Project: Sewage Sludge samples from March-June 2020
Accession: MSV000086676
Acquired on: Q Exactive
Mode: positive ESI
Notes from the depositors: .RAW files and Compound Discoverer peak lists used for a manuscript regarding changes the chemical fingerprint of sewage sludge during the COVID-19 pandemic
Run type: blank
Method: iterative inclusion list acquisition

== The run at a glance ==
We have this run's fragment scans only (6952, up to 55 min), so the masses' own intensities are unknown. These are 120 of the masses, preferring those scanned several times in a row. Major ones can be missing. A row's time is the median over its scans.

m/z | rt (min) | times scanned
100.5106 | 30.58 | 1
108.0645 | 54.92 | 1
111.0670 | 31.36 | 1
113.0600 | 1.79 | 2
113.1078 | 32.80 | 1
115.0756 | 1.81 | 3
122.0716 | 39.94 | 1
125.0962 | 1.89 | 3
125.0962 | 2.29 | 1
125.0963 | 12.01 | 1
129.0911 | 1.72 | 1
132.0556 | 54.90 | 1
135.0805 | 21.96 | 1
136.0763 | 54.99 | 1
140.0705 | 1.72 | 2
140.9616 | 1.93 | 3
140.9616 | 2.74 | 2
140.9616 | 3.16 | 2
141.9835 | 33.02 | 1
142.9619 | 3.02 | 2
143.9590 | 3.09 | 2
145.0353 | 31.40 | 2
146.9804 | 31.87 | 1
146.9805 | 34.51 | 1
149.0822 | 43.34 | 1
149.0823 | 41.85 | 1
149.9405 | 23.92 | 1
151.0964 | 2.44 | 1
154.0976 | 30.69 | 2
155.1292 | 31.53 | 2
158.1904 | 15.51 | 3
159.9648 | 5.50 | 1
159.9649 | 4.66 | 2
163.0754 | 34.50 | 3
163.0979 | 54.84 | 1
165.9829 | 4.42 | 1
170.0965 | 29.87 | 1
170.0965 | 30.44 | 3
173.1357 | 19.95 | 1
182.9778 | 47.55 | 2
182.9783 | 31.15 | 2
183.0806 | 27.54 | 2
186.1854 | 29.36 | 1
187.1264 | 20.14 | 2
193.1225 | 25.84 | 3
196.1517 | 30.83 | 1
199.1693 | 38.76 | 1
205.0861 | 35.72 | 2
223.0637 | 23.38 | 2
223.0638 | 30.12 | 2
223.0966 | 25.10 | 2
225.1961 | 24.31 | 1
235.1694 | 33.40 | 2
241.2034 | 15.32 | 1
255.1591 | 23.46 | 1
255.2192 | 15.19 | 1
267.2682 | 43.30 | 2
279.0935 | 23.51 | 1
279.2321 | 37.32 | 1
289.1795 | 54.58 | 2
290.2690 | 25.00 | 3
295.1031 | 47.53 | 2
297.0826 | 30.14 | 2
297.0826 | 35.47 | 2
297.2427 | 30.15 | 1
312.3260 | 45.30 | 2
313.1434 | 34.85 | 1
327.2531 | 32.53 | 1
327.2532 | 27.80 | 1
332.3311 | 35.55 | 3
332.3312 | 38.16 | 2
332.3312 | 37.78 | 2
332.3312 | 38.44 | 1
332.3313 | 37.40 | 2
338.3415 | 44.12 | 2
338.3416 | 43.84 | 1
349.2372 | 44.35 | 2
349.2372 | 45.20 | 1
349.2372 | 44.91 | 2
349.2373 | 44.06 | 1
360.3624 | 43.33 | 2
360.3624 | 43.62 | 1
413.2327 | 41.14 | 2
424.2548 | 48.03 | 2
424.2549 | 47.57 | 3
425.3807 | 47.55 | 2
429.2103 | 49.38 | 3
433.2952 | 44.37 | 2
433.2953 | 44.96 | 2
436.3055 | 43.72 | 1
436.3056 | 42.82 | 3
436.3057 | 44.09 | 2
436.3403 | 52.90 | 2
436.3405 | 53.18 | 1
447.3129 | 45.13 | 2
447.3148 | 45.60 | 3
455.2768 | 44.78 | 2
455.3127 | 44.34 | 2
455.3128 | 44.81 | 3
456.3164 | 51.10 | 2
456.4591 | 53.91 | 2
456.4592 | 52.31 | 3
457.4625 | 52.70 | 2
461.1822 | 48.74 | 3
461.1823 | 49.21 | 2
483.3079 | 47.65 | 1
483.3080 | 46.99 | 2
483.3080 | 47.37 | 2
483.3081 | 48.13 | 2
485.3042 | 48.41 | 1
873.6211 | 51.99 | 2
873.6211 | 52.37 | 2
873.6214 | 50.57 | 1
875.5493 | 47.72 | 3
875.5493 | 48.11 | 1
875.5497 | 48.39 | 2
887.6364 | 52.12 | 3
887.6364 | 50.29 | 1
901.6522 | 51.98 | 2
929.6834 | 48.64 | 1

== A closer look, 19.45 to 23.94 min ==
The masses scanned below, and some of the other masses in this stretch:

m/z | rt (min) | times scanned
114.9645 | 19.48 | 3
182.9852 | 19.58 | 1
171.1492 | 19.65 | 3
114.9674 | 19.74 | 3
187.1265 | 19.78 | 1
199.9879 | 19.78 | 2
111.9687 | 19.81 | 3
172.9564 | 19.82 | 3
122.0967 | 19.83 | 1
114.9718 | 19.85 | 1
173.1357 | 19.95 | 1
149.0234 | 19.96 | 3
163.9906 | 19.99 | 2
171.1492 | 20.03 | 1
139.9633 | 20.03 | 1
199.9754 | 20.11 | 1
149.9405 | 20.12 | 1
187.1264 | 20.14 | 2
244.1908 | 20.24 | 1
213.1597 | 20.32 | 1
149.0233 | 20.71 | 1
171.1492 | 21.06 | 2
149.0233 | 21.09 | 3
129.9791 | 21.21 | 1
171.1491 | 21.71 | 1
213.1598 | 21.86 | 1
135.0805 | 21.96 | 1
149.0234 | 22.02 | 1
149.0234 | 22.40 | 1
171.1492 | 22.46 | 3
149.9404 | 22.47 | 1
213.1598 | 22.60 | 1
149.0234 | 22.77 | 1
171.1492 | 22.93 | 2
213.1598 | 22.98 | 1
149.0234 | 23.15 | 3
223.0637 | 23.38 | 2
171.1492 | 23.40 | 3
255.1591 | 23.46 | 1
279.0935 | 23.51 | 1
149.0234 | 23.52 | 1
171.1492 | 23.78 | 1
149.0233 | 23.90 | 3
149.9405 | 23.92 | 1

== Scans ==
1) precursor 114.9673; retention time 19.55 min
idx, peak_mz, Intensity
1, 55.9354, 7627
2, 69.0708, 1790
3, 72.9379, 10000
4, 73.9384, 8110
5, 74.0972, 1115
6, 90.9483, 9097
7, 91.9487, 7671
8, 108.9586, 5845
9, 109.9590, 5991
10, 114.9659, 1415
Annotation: Likely inorganic or metal-containing ion.

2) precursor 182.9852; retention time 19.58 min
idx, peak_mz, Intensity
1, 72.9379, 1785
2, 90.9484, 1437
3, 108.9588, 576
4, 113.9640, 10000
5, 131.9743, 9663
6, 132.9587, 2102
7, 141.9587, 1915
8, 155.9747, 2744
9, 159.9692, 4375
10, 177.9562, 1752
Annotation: Likely inorganic or metal-containing ion.

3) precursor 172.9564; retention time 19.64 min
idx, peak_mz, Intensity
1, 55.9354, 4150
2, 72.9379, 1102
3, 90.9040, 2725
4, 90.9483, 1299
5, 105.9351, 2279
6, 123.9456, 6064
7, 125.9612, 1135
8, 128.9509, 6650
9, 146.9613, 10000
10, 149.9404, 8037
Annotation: Likely inorganic or metal-containing ion.

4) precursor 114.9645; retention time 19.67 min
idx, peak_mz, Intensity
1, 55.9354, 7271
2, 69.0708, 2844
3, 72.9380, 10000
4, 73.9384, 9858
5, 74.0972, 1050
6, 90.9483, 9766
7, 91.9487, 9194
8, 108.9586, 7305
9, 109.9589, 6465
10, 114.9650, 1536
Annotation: Likely inorganic or metal-containing ion.

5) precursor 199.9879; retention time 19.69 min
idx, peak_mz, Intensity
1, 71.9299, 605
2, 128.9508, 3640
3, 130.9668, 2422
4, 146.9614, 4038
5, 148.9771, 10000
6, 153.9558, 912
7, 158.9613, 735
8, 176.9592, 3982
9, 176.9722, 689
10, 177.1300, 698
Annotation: Likely inorganic or metal-containing ion.

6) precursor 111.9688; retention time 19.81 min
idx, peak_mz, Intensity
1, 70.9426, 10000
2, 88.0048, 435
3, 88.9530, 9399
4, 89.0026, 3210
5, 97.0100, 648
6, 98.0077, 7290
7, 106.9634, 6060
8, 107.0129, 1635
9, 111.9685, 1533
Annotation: Likely inorganic or metal-containing ion.

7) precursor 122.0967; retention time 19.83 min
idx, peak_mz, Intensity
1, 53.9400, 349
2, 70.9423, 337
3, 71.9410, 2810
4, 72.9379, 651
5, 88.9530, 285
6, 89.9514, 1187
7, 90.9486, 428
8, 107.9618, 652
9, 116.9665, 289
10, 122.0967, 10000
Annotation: Likely inorganic or metal-containing ion.

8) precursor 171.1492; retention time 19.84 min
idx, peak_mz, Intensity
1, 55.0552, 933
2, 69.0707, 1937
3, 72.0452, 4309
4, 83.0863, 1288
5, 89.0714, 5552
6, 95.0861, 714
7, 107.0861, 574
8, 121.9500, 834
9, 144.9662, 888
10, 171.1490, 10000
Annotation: C9H19N2O+; most likely C9H18N2O as [M+H]+. No structure assigned.
Candidates for C9H18N2O [M+H]+, with the chance of each:
- 3-Cyclohexyl-1,1-dimethylurea, CN(C)C(=O)NC1CCCCC1 (0.49)
- none of these (0.51)
Fragment ions:
- 55.0552 C4H7+
- 69.0707 C5H9+
- 72.0452 C3H6NO+ loss of C6H13N
- 83.0863 C6H11+ loss of C3H8N2O
- 89.0714 C3H9N2O+ loss of C6H10
- 95.0861 C7H11+ loss of C2H8N2O
- 107.0861 C8H11+
- 171.1490 C9H19N2O+ (precursor)

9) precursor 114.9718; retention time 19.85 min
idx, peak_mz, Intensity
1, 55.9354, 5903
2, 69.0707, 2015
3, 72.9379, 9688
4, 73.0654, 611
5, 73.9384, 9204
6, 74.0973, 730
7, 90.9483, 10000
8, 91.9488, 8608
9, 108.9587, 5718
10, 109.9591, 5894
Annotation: Likely inorganic or metal-containing ion.

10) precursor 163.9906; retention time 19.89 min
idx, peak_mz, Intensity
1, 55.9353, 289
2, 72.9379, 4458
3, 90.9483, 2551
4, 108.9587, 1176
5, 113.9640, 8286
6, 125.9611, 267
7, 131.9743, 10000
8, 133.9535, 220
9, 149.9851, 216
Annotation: Likely inorganic or metal-containing ion.

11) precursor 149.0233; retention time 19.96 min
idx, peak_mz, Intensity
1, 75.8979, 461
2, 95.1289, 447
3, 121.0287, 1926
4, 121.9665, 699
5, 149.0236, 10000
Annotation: Ion formula C8H5O3+; adduct and structure open.
Fragment ions:
- 121.0287 C7H5O2+ loss of CO
- 149.0236 C8H5O3+ (precursor)

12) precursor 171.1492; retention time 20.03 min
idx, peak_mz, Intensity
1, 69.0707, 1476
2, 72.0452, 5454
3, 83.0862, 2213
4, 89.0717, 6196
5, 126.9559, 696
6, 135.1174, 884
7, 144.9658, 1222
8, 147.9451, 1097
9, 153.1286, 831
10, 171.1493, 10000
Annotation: C9H19N2O+; most likely C9H18N2O as [M+H]+. No structure assigned.
Candidates for C9H18N2O [M+H]+, with the chance of each:
- 3-Cyclohexyl-1,1-dimethylurea, CN(C)C(=O)NC1CCCCC1 (0.49)
- none of these (0.51)
Fragment ions:
- 69.0707 C5H9+
- 72.0452 C3H6NO+ loss of C6H13N
- 83.0862 C6H11+ loss of C3H8N2O
- 89.0717 C3H9N2O+ loss of C6H10
- 171.1493 C9H19N2O+ (precursor)

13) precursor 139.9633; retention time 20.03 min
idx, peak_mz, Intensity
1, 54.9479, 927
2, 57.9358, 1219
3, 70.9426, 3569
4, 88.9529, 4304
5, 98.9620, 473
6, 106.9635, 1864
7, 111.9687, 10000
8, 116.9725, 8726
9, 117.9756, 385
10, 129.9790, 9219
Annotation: Likely inorganic or metal-containing ion.

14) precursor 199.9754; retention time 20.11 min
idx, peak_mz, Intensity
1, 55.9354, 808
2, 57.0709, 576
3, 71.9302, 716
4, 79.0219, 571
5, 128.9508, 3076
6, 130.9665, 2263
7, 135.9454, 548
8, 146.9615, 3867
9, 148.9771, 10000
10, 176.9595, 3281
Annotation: Likely inorganic or metal-containing ion.

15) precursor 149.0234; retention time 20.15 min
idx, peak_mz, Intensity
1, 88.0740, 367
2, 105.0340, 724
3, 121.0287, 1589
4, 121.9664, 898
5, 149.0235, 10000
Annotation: Ion formula C8H5O3+; adduct and structure open.
Fragment ions:
- 105.0340 C7H5O+ loss of CO2
- 121.0287 C7H5O2+ loss of CO
- 149.0235 C8H5O3+ (precursor)

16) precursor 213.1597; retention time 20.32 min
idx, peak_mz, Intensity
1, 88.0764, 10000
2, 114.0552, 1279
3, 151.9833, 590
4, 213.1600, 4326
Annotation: C11H21N2O2+; most likely C11H20N2O2 as [M+H]+. No structure assigned.
Fragment ions:
- 88.0764 C4H10NO+
- 114.0552 C5H8NO2+ loss of C6H13N
- 213.1600 C11H21N2O2+ (precursor)

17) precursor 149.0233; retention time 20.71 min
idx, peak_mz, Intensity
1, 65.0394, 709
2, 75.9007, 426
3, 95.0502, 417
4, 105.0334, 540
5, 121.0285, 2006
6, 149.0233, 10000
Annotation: Ion formula C8H5O3+; adduct and structure open.
Fragment ions:
- 65.0394 C5H5+ loss of C3O3
- 105.0334 C7H5O+ loss of CO2
- 121.0285 C7H5O2+ loss of CO
- 149.0233 C8H5O3+ (precursor)

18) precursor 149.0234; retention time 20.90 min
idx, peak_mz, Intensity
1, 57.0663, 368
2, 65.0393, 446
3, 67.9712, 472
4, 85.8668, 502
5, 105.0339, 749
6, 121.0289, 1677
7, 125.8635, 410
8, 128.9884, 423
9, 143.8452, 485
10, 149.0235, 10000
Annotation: Ion formula C8H5O3+; adduct and structure open.
Fragment ions:
- 65.0393 C5H5+ loss of C3O3
- 105.0339 C7H5O+ loss of CO2
- 121.0289 C7H5O2+ loss of CO
- 149.0235 C8H5O3+ (precursor)

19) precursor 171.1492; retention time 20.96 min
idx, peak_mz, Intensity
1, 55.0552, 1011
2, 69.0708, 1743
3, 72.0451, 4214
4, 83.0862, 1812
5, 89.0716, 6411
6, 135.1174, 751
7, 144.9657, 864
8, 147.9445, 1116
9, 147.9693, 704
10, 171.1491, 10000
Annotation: C9H19N2O+; most likely C9H18N2O as [M+H]+. No structure assigned.
Candidates for C9H18N2O [M+H]+, with the chance of each:
- 3-Cyclohexyl-1,1-dimethylurea, CN(C)C(=O)NC1CCCCC1 (0.49)
- none of these (0.51)
Fragment ions:
- 55.0552 C4H7+
- 69.0708 C5H9+
- 72.0451 C3H6NO+ loss of C6H13N
- 83.0862 C6H11+ loss of C3H8N2O
- 89.0716 C3H9N2O+ loss of C6H10
- 171.1491 C9H19N2O+ (precursor)

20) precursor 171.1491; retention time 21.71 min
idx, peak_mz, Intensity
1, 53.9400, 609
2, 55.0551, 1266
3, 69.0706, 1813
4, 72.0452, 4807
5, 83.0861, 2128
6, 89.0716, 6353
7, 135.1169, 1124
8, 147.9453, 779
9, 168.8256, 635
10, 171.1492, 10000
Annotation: C9H19N2O+; most likely C9H18N2O as [M+H]+. No structure assigned.
Candidates for C9H18N2O [M+H]+, with the chance of each:
- 3-Cyclohexyl-1,1-dimethylurea, CN(C)C(=O)NC1CCCCC1 (0.49)
- none of these (0.51)
Fragment ions:
- 55.0551 C4H7+
- 69.0706 C5H9+
- 72.0452 C3H6NO+ loss of C6H13N
- 83.0861 C6H11+ loss of C3H8N2O
- 89.0716 C3H9N2O+ loss of C6H10
- 171.1492 C9H19N2O+ (precursor)

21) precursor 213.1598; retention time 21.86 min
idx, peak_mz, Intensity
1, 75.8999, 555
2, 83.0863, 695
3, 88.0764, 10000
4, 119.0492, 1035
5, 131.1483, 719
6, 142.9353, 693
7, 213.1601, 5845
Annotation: C11H21N2O2+; most likely C11H20N2O2 as [M+H]+. No structure assigned.
Fragment ions:
- 83.0863 C6H11+
- 88.0764 C4H10NO+
- 213.1601 C11H21N2O2+ (precursor)

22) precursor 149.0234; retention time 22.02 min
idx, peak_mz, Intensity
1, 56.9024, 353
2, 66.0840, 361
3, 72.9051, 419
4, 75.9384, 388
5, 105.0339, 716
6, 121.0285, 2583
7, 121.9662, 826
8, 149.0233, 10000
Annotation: Ion formula C8H5O3+; adduct and structure open.
Fragment ions:
- 105.0339 C7H5O+ loss of CO2
- 121.0285 C7H5O2+ loss of CO
- 149.0233 C8H5O3+ (precursor)

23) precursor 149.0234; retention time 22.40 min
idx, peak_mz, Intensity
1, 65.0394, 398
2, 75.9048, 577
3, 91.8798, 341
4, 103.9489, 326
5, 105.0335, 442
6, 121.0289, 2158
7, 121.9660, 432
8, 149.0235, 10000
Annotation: Ion formula C8H5O3+; adduct and structure open.
Fragment ions:
- 65.0394 C5H5+ loss of C3O3
- 105.0335 C7H5O+ loss of CO2
- 121.0289 C7H5O2+ loss of CO
- 149.0235 C8H5O3+ (precursor)

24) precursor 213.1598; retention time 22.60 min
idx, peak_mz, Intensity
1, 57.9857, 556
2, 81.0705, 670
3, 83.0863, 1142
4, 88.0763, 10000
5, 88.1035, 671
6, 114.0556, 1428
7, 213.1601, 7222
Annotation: C11H21N2O2+; most likely C11H20N2O2 as [M+H]+. No structure assigned. Likely class: Oxazinanes.
Candidates for C11H20N2O2 [M+H]+, with the chance of each:
- N-cyclohexylmorpholine-4-carboxamide, O=C(NC1CCCCC1)N1CCOCC1 (0.24)
- none of these (0.76)
Fragment ions:
- 81.0705 C6H9+
- 83.0863 C6H11+
- 88.0763 C4H10NO+
- 114.0556 C5H8NO2+ loss of C6H13N
- 213.1601 C11H21N2O2+ (precursor)

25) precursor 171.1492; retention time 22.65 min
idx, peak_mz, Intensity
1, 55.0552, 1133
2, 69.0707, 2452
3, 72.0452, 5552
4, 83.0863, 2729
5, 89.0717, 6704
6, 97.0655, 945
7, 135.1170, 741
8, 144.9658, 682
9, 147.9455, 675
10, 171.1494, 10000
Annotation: C9H19N2O+; most likely C9H18N2O as [M+H]+. No structure assigned.
Candidates for C9H18N2O [M+H]+, with the chance of each:
- 3-Cyclohexyl-1,1-dimethylurea, CN(C)C(=O)NC1CCCCC1 (0.49)
- none of these (0.51)
Fragment ions:
- 55.0552 C4H7+
- 69.0707 C5H9+
- 72.0452 C3H6NO+ loss of C6H13N
- 83.0863 C6H11+ loss of C3H8N2O
- 89.0717 C3H9N2O+ loss of C6H10
- 97.0655 C6H9O+ loss of C3H10N2
- 171.1494 C9H19N2O+ (precursor)

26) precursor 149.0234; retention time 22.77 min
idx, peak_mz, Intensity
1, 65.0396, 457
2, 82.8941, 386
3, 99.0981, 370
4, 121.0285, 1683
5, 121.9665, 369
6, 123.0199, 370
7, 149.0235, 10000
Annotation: Ion formula C8H5O3+; adduct and structure open.
Fragment ions:
- 65.0396 C5H5+ loss of C3O3
- 121.0285 C7H5O2+ loss of CO
- 149.0235 C8H5O3+ (precursor)

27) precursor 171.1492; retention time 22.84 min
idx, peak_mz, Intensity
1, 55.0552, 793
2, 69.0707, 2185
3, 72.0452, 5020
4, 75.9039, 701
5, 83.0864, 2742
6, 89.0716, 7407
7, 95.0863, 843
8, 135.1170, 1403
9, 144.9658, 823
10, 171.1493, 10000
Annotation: C9H19N2O+; most likely C9H18N2O as [M+H]+. No structure assigned.
Candidates for C9H18N2O [M+H]+, with the chance of each:
- 3-Cyclohexyl-1,1-dimethylurea, CN(C)C(=O)NC1CCCCC1 (0.49)
- none of these (0.51)
Fragment ions:
- 55.0552 C4H7+
- 69.0707 C5H9+
- 72.0452 C3H6NO+ loss of C6H13N
- 83.0864 C6H11+ loss of C3H8N2O
- 89.0716 C3H9N2O+ loss of C6H10
- 95.0863 C7H11+ loss of C2H8N2O
- 171.1493 C9H19N2O+ (precursor)

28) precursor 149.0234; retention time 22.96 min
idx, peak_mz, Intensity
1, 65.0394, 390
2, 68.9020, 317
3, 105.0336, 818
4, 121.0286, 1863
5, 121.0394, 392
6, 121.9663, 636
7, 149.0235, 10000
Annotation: Ion formula C8H5O3+; adduct and structure open.
Fragment ions:
- 65.0394 C5H5+ loss of C3O3
- 105.0336 C7H5O+ loss of CO2
- 121.0286 C7H5O2+ loss of CO
- 149.0235 C8H5O3+ (precursor)

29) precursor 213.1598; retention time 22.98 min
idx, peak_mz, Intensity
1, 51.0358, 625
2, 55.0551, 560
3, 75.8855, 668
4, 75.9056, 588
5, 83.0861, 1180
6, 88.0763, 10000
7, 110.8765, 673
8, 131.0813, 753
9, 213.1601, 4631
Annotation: C11H21N2O2+; most likely C11H20N2O2 as [M+H]+. No structure assigned.
Candidates for C11H20N2O2 [M+H]+, with the chance of each:
- N-cyclohexylmorpholine-4-carboxamide, O=C(NC1CCCCC1)N1CCOCC1 (0.24)
- none of these (0.76)
Fragment ions:
- 55.0551 C4H7+
- 83.0861 C6H11+
- 88.0763 C4H10NO+
- 131.0813 C5H11N2O2+ loss of C6H10
- 213.1601 C11H21N2O2+ (precursor)

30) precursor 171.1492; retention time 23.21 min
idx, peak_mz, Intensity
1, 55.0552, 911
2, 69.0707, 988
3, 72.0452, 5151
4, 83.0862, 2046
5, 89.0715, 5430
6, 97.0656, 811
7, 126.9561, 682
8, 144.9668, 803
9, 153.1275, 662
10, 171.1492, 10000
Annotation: C9H19N2O+; most likely C9H18N2O as [M+H]+. No structure assigned.
Candidates for C9H18N2O [M+H]+, with the chance of each:
- 3-Cyclohexyl-1,1-dimethylurea, CN(C)C(=O)NC1CCCCC1 (0.49)
- none of these (0.51)
Fragment ions:
- 55.0552 C4H7+
- 69.0707 C5H9+
- 72.0452 C3H6NO+ loss of C6H13N
- 83.0862 C6H11+ loss of C3H8N2O
- 89.0715 C3H9N2O+ loss of C6H10
- 97.0656 C6H9O+ loss of C3H10N2
- 171.1492 C9H19N2O+ (precursor)

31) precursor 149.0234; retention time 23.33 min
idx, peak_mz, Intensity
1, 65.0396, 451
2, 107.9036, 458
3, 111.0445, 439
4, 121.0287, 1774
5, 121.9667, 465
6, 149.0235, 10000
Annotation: Ion formula C8H5O3+; adduct and structure open.
Fragment ions:
- 65.0396 C5H5+ loss of C3O3
- 121.0287 C7H5O2+ loss of CO
- 149.0235 C8H5O3+ (precursor)

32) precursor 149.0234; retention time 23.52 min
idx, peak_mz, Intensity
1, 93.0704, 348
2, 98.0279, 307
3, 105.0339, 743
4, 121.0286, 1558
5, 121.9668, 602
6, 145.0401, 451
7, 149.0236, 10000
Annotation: Ion formula C8H5O3+; adduct and structure open.
Fragment ions:
- 105.0339 C7H5O+ loss of CO2
- 121.0286 C7H5O2+ loss of CO
- 149.0236 C8H5O3+ (precursor)

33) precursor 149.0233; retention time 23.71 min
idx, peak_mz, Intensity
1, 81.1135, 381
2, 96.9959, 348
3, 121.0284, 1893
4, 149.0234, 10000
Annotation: Ion formula C8H5O3+; adduct and structure open.
Fragment ions:
- 121.0284 C7H5O2+ loss of CO
- 149.0234 C8H5O3+ (precursor)

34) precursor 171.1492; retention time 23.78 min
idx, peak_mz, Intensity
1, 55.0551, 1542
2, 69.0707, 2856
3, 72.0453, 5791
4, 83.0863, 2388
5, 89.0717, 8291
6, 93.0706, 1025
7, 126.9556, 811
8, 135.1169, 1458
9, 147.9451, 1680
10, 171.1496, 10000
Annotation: C9H19N2O+; most likely C9H18N2O as [M+H]+. No structure assigned.
Candidates for C9H18N2O [M+H]+, with the chance of each:
- 3-Cyclohexyl-1,1-dimethylurea, CN(C)C(=O)NC1CCCCC1 (0.49)
- none of these (0.51)
Fragment ions:
- 55.0551 C4H7+
- 69.0707 C5H9+
- 72.0453 C3H6NO+ loss of C6H13N
- 83.0863 C6H11+ loss of C3H8N2O
- 89.0717 C3H9N2O+ loss of C6H10
- 93.0706 C7H9+
- 171.1496 C9H19N2O+ (precursor)

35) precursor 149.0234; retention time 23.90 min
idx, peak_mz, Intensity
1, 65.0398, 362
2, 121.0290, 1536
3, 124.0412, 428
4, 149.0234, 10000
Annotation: Ion formula C8H5O3+; adduct and structure open.
Fragment ions:
- 65.0398 C5H5+ loss of C3O3
- 121.0290 C7H5O2+ loss of CO
- 149.0234 C8H5O3+ (precursor)

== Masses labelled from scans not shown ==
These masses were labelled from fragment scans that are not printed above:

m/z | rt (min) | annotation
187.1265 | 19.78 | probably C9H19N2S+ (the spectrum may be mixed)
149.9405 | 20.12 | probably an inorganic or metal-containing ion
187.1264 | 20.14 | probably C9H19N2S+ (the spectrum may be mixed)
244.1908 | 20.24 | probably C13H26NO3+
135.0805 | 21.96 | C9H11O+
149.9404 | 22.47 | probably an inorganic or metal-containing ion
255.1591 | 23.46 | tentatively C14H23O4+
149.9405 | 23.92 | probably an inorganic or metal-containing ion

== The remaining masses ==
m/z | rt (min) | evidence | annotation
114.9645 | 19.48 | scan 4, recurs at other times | probably an inorganic or metal-containing ion (perhaps background, or a peak's tail)
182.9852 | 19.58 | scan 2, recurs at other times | probably an inorganic or metal-containing ion (perhaps background, or a peak's tail)
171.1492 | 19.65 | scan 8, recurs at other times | probably C9H18N2O [M+H]+ (perhaps background, or a peak's tail)
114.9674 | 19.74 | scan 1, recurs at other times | probably an inorganic or metal-containing ion (perhaps background, or a peak's tail)
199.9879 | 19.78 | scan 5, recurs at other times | probably an inorganic or metal-containing ion (perhaps background, or a peak's tail)
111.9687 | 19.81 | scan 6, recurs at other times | probably an inorganic or metal-containing ion (perhaps background, or a peak's tail)
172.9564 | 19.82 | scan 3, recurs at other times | probably an inorganic or metal-containing ion (perhaps background, or a peak's tail)
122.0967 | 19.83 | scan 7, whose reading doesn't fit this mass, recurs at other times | not assigned (perhaps background, or a peak's tail)
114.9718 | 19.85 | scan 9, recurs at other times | probably an inorganic or metal-containing ion (perhaps background, or a peak's tail)
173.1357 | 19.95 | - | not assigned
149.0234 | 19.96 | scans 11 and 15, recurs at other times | C8H5O3+ (perhaps background, or a peak's tail)
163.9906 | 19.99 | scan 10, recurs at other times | probably an inorganic or metal-containing ion (perhaps background, or a peak's tail)
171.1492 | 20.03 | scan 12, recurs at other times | probably C9H18N2O [M+H]+ (perhaps background, or a peak's tail)
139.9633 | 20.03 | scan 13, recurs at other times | probably an inorganic or metal-containing ion (perhaps background, or a peak's tail)
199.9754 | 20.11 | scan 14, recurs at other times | probably an inorganic or metal-containing ion (perhaps background, or a peak's tail)
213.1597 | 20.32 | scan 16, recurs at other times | probably C11H20N2O2 [M+H]+ (perhaps background, or a peak's tail)
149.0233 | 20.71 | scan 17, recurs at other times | C8H5O3+ (perhaps background, or a peak's tail)
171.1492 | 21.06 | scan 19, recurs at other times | probably C9H18N2O [M+H]+ (perhaps background, or a peak's tail)
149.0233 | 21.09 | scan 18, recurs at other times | C8H5O3+ (perhaps background, or a peak's tail)
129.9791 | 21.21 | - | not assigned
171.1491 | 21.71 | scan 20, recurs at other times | probably C9H18N2O [M+H]+ (perhaps background, or a peak's tail)
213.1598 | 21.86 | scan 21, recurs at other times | probably C11H20N2O2 [M+H]+ (perhaps background, or a peak's tail)
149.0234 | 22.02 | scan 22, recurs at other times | C8H5O3+ (perhaps background, or a peak's tail)
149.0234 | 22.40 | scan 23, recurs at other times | C8H5O3+ (perhaps background, or a peak's tail)
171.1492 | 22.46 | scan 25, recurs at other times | probably C9H18N2O [M+H]+ (perhaps background, or a peak's tail)
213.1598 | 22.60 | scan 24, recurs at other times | probably C11H20N2O2 [M+H]+ (perhaps background, or a peak's tail)
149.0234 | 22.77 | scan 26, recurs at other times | C8H5O3+ (perhaps background, or a peak's tail)
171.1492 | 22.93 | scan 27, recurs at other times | probably C9H18N2O [M+H]+ (perhaps background, or a peak's tail)
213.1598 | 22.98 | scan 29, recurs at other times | probably C11H20N2O2 [M+H]+ (perhaps background, or a peak's tail)
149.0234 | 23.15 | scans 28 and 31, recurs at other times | C8H5O3+ (perhaps background, or a peak's tail)
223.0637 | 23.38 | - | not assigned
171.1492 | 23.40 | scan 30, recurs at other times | probably C9H18N2O [M+H]+ (perhaps background, or a peak's tail)
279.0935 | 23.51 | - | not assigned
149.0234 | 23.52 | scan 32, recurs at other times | C8H5O3+ (perhaps background, or a peak's tail)
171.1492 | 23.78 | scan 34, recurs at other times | probably C9H18N2O [M+H]+ (perhaps background, or a peak's tail)
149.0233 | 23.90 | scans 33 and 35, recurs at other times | C8H5O3+ (perhaps background, or a peak's tail)